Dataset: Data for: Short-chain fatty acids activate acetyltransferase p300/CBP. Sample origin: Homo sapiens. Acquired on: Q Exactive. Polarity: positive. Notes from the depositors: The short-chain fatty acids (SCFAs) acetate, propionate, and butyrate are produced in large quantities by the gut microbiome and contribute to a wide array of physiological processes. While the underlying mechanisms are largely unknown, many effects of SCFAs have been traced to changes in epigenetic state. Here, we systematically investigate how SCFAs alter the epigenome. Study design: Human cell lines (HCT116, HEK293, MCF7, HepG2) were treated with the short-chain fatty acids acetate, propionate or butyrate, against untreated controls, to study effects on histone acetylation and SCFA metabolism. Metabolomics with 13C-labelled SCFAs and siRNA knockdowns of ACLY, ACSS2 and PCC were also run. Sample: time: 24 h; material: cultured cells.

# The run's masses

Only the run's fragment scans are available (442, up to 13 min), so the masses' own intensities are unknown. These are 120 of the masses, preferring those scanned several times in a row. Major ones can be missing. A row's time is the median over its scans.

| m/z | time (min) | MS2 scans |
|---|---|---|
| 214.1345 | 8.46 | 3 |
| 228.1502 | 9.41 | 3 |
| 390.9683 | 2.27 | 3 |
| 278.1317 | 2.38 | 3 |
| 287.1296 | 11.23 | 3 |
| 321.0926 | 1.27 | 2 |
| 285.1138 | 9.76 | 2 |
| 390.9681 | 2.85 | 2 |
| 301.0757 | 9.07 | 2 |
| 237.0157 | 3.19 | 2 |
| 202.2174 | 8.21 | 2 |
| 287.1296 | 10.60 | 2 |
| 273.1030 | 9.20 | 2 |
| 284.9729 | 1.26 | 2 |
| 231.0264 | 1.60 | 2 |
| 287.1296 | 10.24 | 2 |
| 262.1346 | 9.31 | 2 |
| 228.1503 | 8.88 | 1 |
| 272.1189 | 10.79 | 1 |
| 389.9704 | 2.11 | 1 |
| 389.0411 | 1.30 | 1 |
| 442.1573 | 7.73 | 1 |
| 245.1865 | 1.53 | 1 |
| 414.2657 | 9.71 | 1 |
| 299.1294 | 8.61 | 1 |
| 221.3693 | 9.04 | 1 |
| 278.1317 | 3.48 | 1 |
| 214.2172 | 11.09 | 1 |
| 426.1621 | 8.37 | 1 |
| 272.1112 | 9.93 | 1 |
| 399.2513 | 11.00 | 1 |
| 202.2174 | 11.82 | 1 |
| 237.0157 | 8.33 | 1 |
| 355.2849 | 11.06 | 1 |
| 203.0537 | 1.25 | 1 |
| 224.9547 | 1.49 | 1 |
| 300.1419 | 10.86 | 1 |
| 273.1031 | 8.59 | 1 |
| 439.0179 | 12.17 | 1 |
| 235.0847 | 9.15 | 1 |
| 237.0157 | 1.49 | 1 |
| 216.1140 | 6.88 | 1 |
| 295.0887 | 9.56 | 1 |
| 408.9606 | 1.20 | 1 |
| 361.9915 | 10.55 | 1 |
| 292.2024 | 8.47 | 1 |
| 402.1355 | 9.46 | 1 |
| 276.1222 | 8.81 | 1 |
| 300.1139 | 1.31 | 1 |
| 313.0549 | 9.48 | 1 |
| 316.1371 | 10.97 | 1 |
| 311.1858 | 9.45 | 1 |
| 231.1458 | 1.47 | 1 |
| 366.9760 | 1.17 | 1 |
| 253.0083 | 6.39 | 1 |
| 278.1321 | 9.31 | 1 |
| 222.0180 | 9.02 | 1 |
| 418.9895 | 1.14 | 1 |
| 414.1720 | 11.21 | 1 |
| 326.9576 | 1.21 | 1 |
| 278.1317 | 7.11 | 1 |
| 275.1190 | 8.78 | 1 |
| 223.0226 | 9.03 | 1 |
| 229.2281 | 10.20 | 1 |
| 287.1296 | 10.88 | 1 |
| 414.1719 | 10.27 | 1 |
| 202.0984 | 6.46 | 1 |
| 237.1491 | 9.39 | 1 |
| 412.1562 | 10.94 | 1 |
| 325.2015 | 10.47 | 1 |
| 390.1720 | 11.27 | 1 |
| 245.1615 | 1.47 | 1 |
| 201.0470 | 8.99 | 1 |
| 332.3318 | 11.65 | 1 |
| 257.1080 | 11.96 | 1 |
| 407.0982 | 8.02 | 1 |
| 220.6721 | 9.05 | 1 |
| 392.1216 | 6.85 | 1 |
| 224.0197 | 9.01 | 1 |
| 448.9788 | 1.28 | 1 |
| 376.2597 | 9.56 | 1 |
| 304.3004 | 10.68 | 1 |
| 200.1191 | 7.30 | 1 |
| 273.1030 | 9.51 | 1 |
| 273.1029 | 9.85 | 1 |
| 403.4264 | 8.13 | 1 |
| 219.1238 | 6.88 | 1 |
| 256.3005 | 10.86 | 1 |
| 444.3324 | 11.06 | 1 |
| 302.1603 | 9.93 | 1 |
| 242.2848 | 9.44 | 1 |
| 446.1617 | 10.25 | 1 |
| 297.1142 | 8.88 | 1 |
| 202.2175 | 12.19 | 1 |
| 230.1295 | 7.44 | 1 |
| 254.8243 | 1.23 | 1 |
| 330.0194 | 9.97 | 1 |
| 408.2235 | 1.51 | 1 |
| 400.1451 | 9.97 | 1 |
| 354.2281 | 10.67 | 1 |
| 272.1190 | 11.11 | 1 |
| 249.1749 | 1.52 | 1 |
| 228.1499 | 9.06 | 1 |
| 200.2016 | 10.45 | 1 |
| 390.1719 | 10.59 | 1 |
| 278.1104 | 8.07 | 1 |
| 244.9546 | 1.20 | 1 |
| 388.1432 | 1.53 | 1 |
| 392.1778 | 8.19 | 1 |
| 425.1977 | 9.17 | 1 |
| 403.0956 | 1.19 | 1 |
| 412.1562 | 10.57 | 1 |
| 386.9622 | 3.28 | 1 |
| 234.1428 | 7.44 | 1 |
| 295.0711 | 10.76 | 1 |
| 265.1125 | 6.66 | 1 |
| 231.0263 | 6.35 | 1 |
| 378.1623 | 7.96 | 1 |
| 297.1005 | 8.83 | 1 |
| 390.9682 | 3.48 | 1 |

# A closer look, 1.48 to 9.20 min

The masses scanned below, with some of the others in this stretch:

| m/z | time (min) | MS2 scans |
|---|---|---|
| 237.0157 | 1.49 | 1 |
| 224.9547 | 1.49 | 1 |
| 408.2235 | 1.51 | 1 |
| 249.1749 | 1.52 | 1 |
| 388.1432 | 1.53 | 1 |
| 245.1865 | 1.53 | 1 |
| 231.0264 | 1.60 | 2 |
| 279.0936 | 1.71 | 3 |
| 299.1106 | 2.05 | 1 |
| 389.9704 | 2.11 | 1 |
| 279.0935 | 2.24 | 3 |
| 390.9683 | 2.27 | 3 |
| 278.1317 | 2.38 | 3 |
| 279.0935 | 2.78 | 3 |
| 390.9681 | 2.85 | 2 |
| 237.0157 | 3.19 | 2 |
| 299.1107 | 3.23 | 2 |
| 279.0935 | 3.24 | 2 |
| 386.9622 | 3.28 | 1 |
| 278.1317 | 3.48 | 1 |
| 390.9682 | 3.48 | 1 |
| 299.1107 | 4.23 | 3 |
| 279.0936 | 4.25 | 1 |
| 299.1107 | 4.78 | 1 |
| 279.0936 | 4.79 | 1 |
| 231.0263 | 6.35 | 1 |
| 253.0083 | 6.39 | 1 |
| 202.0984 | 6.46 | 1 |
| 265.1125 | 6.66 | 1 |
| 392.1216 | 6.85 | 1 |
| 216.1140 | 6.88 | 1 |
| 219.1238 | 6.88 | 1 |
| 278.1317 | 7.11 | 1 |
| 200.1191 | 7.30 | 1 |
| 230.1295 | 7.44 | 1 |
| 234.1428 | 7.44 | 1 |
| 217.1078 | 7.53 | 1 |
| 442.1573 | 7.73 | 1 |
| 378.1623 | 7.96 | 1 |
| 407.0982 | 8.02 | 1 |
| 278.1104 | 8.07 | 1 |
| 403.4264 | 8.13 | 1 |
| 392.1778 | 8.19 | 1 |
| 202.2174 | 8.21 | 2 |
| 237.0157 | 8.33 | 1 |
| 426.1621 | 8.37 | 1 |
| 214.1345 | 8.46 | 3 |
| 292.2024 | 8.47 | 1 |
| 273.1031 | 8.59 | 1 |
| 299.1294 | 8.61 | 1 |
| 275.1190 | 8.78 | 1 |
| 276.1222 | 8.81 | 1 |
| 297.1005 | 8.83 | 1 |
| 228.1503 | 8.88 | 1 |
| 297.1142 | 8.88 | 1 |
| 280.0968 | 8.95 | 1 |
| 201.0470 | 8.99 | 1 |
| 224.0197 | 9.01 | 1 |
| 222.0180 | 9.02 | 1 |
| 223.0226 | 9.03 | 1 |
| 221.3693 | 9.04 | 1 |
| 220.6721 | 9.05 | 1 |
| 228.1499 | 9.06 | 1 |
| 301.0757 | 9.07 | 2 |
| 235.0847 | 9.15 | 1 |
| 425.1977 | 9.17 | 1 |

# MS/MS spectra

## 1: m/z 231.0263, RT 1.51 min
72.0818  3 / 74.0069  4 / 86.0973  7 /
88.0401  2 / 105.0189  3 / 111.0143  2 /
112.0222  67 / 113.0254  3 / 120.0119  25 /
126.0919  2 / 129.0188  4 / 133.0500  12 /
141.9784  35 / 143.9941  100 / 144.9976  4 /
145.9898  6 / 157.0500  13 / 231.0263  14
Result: Tentatively 2-amino-3-(pyridin-2-yldisulfanyl)propanoic acid, NC(CSSc1ccccn1)C(=O)O or a related isomer (C8H10N2O2S2, [M+H]+). Confidence 0.51.
Peak formulas, by exact mass:
  112.0222 C5H6NS+ loss of C3H5NO2S
  120.0119 C3H6NO2S+ loss of C5H5NS
  141.9784 C5H4NS2+ loss of C3H7NO2
  143.9941 C5H6NS2+ loss of C3H5NO2
  231.0263 C8H11N2O2S2+ precursor
Chance of each structure for C8H10N2O2S2 [M+H]+:
  2-amino-3-(pyridin-2-yldisulfanyl)propanoic acid, NC(CSSc1ccccn1)C(=O)O, p=42%
  other, p=58%

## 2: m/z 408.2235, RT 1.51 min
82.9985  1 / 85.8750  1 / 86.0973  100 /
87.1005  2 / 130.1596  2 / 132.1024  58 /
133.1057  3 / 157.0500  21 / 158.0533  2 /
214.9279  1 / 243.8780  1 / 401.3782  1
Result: Low-mass fragments fit 132.1024 C6H14NO2+.

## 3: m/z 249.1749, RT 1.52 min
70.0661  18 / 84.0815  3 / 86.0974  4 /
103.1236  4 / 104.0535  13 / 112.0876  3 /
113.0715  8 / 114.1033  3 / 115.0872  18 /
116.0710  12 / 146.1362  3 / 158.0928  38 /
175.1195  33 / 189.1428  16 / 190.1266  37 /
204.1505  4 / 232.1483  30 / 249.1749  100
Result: Mass differences fit NH3 to 232.1483. Low-mass fragments fit 115.0872 C5H11N2O+, 114.1033 C5H12N3+, 103.1236 C5H15N2+, 84.0815 C5H10N+.

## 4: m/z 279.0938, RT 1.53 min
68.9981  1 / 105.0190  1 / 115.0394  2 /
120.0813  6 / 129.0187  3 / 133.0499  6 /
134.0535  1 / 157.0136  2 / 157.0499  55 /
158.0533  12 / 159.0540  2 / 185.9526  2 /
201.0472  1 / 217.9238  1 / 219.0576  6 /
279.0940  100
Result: Low-mass fragments fit 133.0499 C5H9O4+, 129.0187 C5H5O4+, 120.0813 C8H10N+.

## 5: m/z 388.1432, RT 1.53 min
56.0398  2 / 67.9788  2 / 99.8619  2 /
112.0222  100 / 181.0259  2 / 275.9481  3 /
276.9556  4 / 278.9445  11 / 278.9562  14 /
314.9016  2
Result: Candidate ion formulas, none certain: C17H26NO7S+, score 0.11.

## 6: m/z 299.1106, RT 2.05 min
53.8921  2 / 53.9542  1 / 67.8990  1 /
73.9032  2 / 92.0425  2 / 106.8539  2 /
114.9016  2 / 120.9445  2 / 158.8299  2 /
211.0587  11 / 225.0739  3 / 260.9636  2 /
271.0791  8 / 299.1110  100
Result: [M+Na]+ of C12H20O7; best candidate, uncertain: Triethyl citrate, CCOC(=O)CC(O)(CC(=O)OCC)C(=O)OCC. Confidence 0.68. Class: Carboxylic acids and derivatives. This scan alone may not settle the call.
Peak formulas, by exact mass:
  211.0587 C8H12NaO5+ loss of C4H8O2
  225.0739 C9H14NaO5+ loss of C3H6O2
  271.0791 C10H16NaO7+ loss of C2H4
  299.1110 C12H20NaO7+ precursor
Chance of each structure for C12H20O7 [M+Na]+:
  Triethyl citrate, CCOC(=O)CC(O)(CC(=O)OCC)C(=O)OCC, p=68%
  CCOC(=O)C(O)C1CCC(C(O)C(=O)OCC)O1, p=4%
  other, p=28%

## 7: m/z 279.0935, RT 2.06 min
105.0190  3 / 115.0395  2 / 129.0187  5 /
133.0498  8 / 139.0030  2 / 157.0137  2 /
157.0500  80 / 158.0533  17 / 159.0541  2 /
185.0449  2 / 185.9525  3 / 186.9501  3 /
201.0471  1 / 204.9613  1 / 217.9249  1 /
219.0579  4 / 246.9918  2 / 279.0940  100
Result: Ion formula probably C18H16OP+.

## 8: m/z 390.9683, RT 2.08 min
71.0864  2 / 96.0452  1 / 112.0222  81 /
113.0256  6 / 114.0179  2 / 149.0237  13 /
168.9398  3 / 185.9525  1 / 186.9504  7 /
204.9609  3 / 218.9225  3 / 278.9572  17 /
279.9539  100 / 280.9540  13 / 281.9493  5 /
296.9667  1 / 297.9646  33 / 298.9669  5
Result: Reads as inorganic or metal-containing ion. Confidence 0.80.

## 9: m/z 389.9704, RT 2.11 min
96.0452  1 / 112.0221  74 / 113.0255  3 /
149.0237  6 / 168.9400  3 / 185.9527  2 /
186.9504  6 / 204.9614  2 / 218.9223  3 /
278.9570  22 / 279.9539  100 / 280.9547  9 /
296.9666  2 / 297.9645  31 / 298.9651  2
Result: Reads as inorganic or metal-containing ion. Confidence 0.80.

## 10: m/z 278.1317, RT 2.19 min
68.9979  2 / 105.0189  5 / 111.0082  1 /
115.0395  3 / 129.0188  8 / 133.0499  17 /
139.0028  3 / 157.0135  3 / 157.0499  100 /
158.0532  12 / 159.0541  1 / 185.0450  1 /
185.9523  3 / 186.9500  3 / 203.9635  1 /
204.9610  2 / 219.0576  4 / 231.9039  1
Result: [M+H]+ of C12H20O7; best candidate, uncertain: Triethyl citrate, CCOC(=O)CC(O)(CC(=O)OCC)C(=O)OCC. The selected precursor is its M+1 isotope peak. Confidence 0.66.

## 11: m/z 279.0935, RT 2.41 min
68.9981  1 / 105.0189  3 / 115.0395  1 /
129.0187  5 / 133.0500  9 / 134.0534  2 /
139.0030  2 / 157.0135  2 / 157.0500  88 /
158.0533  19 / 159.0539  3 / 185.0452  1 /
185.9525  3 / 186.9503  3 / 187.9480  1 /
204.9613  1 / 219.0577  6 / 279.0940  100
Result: Ion formula probably C18H16OP+. Some main peaks are unassigned, so the spectrum may be mixed.

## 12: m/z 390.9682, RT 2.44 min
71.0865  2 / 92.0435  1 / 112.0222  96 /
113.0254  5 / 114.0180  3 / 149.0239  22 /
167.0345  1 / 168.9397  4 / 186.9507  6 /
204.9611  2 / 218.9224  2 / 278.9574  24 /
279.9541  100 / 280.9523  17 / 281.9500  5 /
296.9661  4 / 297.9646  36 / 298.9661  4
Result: Reads as inorganic or metal-containing ion. Confidence 0.80.

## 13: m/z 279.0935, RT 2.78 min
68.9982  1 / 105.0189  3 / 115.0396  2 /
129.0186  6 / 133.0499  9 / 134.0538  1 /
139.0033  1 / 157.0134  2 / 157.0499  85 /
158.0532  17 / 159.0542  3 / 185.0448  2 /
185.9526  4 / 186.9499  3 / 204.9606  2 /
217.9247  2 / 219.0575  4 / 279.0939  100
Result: Ion formula probably C18H16OP+. Some main peaks are unassigned, so the spectrum may be mixed.

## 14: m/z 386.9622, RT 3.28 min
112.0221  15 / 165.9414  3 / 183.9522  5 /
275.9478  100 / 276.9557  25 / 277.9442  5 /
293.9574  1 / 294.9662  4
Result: Reads as inorganic or metal-containing ion. Confidence 0.80.

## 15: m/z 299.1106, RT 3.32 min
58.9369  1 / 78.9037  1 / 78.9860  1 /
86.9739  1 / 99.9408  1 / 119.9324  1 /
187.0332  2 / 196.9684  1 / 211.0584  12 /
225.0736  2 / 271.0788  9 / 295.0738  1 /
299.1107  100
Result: [M+Na]+ of C12H20O7; best candidate, uncertain: Triethyl citrate, CCOC(=O)CC(O)(CC(=O)OCC)C(=O)OCC. Confidence 0.57. Class: Carboxylic acids and derivatives. This scan alone may not settle the call.
Peak formulas, by exact mass:
  211.0584 C8H12NaO5+ loss of C4H8O2
  225.0736 C9H14NaO5+ loss of C3H6O2
  271.0788 C10H16NaO7+ loss of C2H4
  299.1107 C12H20NaO7+ precursor
Chance of each structure for C12H20O7 [M+Na]+:
  Triethyl citrate, CCOC(=O)CC(O)(CC(=O)OCC)C(=O)OCC, p=57%
  other, p=43%

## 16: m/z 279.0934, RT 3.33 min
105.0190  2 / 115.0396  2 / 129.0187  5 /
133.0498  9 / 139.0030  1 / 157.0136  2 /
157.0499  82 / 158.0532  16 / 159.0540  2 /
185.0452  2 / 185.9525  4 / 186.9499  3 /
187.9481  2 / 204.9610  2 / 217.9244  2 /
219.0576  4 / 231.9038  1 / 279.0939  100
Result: Ion formula probably C18H16OP+.

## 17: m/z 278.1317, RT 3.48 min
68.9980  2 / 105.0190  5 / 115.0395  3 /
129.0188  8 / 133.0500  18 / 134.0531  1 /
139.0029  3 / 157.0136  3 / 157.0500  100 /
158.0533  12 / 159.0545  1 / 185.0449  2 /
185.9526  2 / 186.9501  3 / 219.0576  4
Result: [M+H]+ of C12H20O7; best candidate, uncertain: Triethyl citrate, CCOC(=O)CC(O)(CC(=O)OCC)C(=O)OCC. The selected precursor is its M+1 isotope peak. Confidence 0.67.

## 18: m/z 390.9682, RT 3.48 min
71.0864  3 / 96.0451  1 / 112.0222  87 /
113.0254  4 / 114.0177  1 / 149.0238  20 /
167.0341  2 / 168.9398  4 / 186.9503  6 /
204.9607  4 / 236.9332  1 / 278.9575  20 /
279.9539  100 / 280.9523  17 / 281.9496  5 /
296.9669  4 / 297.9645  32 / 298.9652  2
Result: Reads as inorganic or metal-containing ion. Confidence 0.80.

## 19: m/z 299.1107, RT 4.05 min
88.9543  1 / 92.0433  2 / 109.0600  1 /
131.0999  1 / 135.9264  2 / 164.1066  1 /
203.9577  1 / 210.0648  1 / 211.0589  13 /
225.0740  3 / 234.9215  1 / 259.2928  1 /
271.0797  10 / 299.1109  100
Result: [M+Na]+ of C12H20O7; best candidate, uncertain: Triethyl citrate, CCOC(=O)CC(O)(CC(=O)OCC)C(=O)OCC. Confidence 0.52. Class: Carboxylic acids and derivatives. This scan alone may not settle the call.
Peak formulas, by exact mass:
  211.0589 C8H12NaO5+ loss of C4H8O2
  225.0740 C9H14NaO5+ loss of C3H6O2
  271.0797 C10H16NaO7+ loss of C2H4
  299.1109 C12H20NaO7+ precursor
Chance of each structure for C12H20O7 [M+Na]+:
  Triethyl citrate, CCOC(=O)CC(O)(CC(=O)OCC)C(=O)OCC, p=52%
  other, p=48%

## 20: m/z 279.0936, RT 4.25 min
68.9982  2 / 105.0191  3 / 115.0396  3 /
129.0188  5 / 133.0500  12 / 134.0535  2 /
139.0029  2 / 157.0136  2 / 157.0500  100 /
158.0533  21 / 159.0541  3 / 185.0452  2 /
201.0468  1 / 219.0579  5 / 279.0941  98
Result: Ion formula probably C18H16OP+. Some main peaks are unassigned, so the spectrum may be mixed.

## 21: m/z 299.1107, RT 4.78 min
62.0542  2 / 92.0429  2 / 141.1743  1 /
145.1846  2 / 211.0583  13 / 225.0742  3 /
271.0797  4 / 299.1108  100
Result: Likely Triethyl citrate, CCOC(=O)CC(O)(CC(=O)OCC)C(=O)OCC (C12H20O7, [M+Na]+). Confidence 0.90.
Peak formulas, by exact mass:
  211.0583 C8H12NaO5+ loss of C4H8O2
  225.0742 C9H14NaO5+ loss of C3H6O2
  271.0797 C10H16NaO7+ loss of C2H4
  299.1108 C12H20NaO7+ precursor
Chance of each structure for C12H20O7 [M+Na]+:
  Triethyl citrate, CCOC(=O)CC(O)(CC(=O)OCC)C(=O)OCC, p=90%
  other, p=10%

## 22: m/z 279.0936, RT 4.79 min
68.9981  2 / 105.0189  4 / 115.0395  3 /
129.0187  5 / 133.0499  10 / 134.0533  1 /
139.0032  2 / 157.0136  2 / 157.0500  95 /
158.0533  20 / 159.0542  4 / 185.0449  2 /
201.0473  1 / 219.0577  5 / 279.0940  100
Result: Ion formula probably C18H16OP+. Some main peaks are unassigned, so the spectrum may be mixed.

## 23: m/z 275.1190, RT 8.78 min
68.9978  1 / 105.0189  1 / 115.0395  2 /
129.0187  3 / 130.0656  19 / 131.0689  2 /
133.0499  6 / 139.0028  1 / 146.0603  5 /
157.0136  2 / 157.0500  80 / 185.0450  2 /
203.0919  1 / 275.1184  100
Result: Low-mass fragments fit 130.0656 C9H8N+.

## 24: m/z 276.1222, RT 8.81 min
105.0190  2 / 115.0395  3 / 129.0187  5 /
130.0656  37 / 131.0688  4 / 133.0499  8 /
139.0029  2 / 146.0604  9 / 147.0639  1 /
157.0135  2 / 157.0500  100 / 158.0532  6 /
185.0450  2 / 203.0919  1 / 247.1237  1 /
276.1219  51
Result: Ion formula probably C13H19NNaO4+. Confidence 0.63.
Peak formulas, by exact mass:
  129.0187 C5H5O4+ loss of C8H14NNa
  130.0656 C9H8N+
  133.0499 C5H9O4+ loss of C8H10NNa
  146.0604 C9H8NO+
  276.1219 C13H19NNaO4+ precursor

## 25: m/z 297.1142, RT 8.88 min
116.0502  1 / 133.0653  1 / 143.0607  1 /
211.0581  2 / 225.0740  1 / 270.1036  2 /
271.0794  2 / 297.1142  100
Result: Mass differences fit HCN to 270.1036. Low-mass fragments fit 143.0607 C9H7N2+, 116.0502 C8H6N+.

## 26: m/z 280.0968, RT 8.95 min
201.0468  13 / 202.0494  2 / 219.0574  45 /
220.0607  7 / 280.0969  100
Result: Ion formula probably C18H16OP+. The selected precursor is its M+1 isotope peak.

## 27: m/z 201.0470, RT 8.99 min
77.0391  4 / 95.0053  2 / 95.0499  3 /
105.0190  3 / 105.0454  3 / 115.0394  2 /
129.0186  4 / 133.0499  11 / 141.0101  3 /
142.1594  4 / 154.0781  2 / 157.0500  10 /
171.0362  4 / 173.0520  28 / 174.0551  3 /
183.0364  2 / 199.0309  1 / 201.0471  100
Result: Ion formula probably C12H10OP+. This scan alone may not settle the call.

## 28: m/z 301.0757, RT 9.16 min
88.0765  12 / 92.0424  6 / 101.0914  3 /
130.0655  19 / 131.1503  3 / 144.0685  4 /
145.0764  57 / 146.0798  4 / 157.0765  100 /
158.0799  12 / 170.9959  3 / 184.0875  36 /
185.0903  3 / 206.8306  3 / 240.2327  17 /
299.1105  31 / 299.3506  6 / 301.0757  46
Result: Ion formula probably C18H15NaOP+. Another ion of the same compound would help confirm this.

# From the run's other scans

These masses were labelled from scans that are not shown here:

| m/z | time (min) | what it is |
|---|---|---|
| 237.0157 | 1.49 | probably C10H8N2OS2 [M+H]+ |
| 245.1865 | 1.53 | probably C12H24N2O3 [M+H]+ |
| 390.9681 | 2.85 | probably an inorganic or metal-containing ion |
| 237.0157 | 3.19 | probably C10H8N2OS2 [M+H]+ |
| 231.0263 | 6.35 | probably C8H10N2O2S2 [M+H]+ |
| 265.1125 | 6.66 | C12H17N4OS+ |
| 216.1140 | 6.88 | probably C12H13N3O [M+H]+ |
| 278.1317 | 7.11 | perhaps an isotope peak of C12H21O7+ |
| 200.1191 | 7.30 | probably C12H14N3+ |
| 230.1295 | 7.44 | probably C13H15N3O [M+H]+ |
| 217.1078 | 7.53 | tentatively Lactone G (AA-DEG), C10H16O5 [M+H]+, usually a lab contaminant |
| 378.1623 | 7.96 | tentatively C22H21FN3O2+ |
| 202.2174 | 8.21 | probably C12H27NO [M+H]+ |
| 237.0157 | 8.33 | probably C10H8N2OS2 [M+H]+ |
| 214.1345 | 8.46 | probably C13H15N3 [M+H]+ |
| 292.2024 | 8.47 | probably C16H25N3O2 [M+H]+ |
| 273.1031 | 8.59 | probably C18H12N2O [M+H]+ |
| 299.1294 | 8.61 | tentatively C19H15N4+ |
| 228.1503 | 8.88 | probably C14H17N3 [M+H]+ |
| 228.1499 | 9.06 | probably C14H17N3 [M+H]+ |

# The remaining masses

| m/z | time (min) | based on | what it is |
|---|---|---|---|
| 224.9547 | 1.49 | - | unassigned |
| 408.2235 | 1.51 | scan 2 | unassigned |
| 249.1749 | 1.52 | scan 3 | unassigned |
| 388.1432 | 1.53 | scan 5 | unassigned |
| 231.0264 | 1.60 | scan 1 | tentatively 2-amino-3-(pyridin-2-yldisulfanyl)propanoic acid or an isomer, C8H10N2O2S2 [M+H]+ |
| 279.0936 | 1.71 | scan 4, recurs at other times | unassigned (perhaps background, or a peak's tail) |
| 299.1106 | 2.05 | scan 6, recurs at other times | tentatively Triethyl citrate, C12H20O7 [M+Na]+, usually a lab contaminant (perhaps background, or a peak's tail) |
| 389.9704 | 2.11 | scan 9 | probably an inorganic or metal-containing ion |
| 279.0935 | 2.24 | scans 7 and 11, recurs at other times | tentatively C18H16OP+ (perhaps background, or a peak's tail) |
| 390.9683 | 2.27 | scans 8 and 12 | probably an inorganic or metal-containing ion |
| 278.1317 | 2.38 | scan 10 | perhaps an isotope peak of C12H21O7+ |
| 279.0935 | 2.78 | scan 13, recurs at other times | tentatively C18H16OP+ (the spectrum may be mixed) (perhaps background, or a peak's tail) |
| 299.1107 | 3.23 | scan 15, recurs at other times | tentatively Triethyl citrate, C12H20O7 [M+Na]+, usually a lab contaminant (perhaps background, or a peak's tail) |
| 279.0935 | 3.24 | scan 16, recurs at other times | tentatively C18H16OP+ (perhaps background, or a peak's tail) |
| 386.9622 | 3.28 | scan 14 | probably an inorganic or metal-containing ion |
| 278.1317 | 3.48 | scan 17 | perhaps an isotope peak of C12H21O7+ |
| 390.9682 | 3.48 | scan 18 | probably an inorganic or metal-containing ion |
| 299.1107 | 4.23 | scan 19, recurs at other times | tentatively Triethyl citrate, C12H20O7 [M+Na]+, usually a lab contaminant (perhaps background, or a peak's tail) |
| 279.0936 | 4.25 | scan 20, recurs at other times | tentatively C18H16OP+ (the spectrum may be mixed) (perhaps background, or a peak's tail) |
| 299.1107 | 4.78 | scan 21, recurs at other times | likely Triethyl citrate, C12H20O7 [M+Na]+, usually a lab contaminant (perhaps background, or a peak's tail) |
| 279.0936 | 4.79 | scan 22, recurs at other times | tentatively C18H16OP+ (the spectrum may be mixed) (perhaps background, or a peak's tail) |
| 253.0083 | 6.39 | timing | probably [M+Na]+ of the molecule that gives 231.0263 (C8H10N2O2S2) |
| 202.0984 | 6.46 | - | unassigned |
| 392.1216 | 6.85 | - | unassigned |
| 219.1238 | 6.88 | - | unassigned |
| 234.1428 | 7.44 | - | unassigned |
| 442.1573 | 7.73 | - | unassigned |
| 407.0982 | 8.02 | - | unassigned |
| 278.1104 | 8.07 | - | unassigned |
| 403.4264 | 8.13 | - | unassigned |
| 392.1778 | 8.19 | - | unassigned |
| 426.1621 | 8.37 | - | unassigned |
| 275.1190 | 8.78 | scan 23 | unassigned |
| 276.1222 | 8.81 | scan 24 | tentatively C13H19NNaO4+ |
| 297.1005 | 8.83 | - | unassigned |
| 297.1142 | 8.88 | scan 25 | unassigned |
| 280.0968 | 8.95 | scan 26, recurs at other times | perhaps an isotope peak of C18H16OP+ (perhaps background, or a peak's tail) |
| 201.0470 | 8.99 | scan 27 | tentatively C12H10OP+ |
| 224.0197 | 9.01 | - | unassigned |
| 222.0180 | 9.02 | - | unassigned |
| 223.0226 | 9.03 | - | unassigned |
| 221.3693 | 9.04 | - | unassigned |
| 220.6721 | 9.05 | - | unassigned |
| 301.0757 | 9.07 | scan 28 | tentatively C18H15NaOP+ |
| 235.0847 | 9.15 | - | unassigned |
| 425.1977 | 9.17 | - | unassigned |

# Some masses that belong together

- At 6.35 min, 2 masses probably come from one molecule, C8H10N2O2S2: 231.0263 [M+H]+ and 253.0083 [M+Na]+.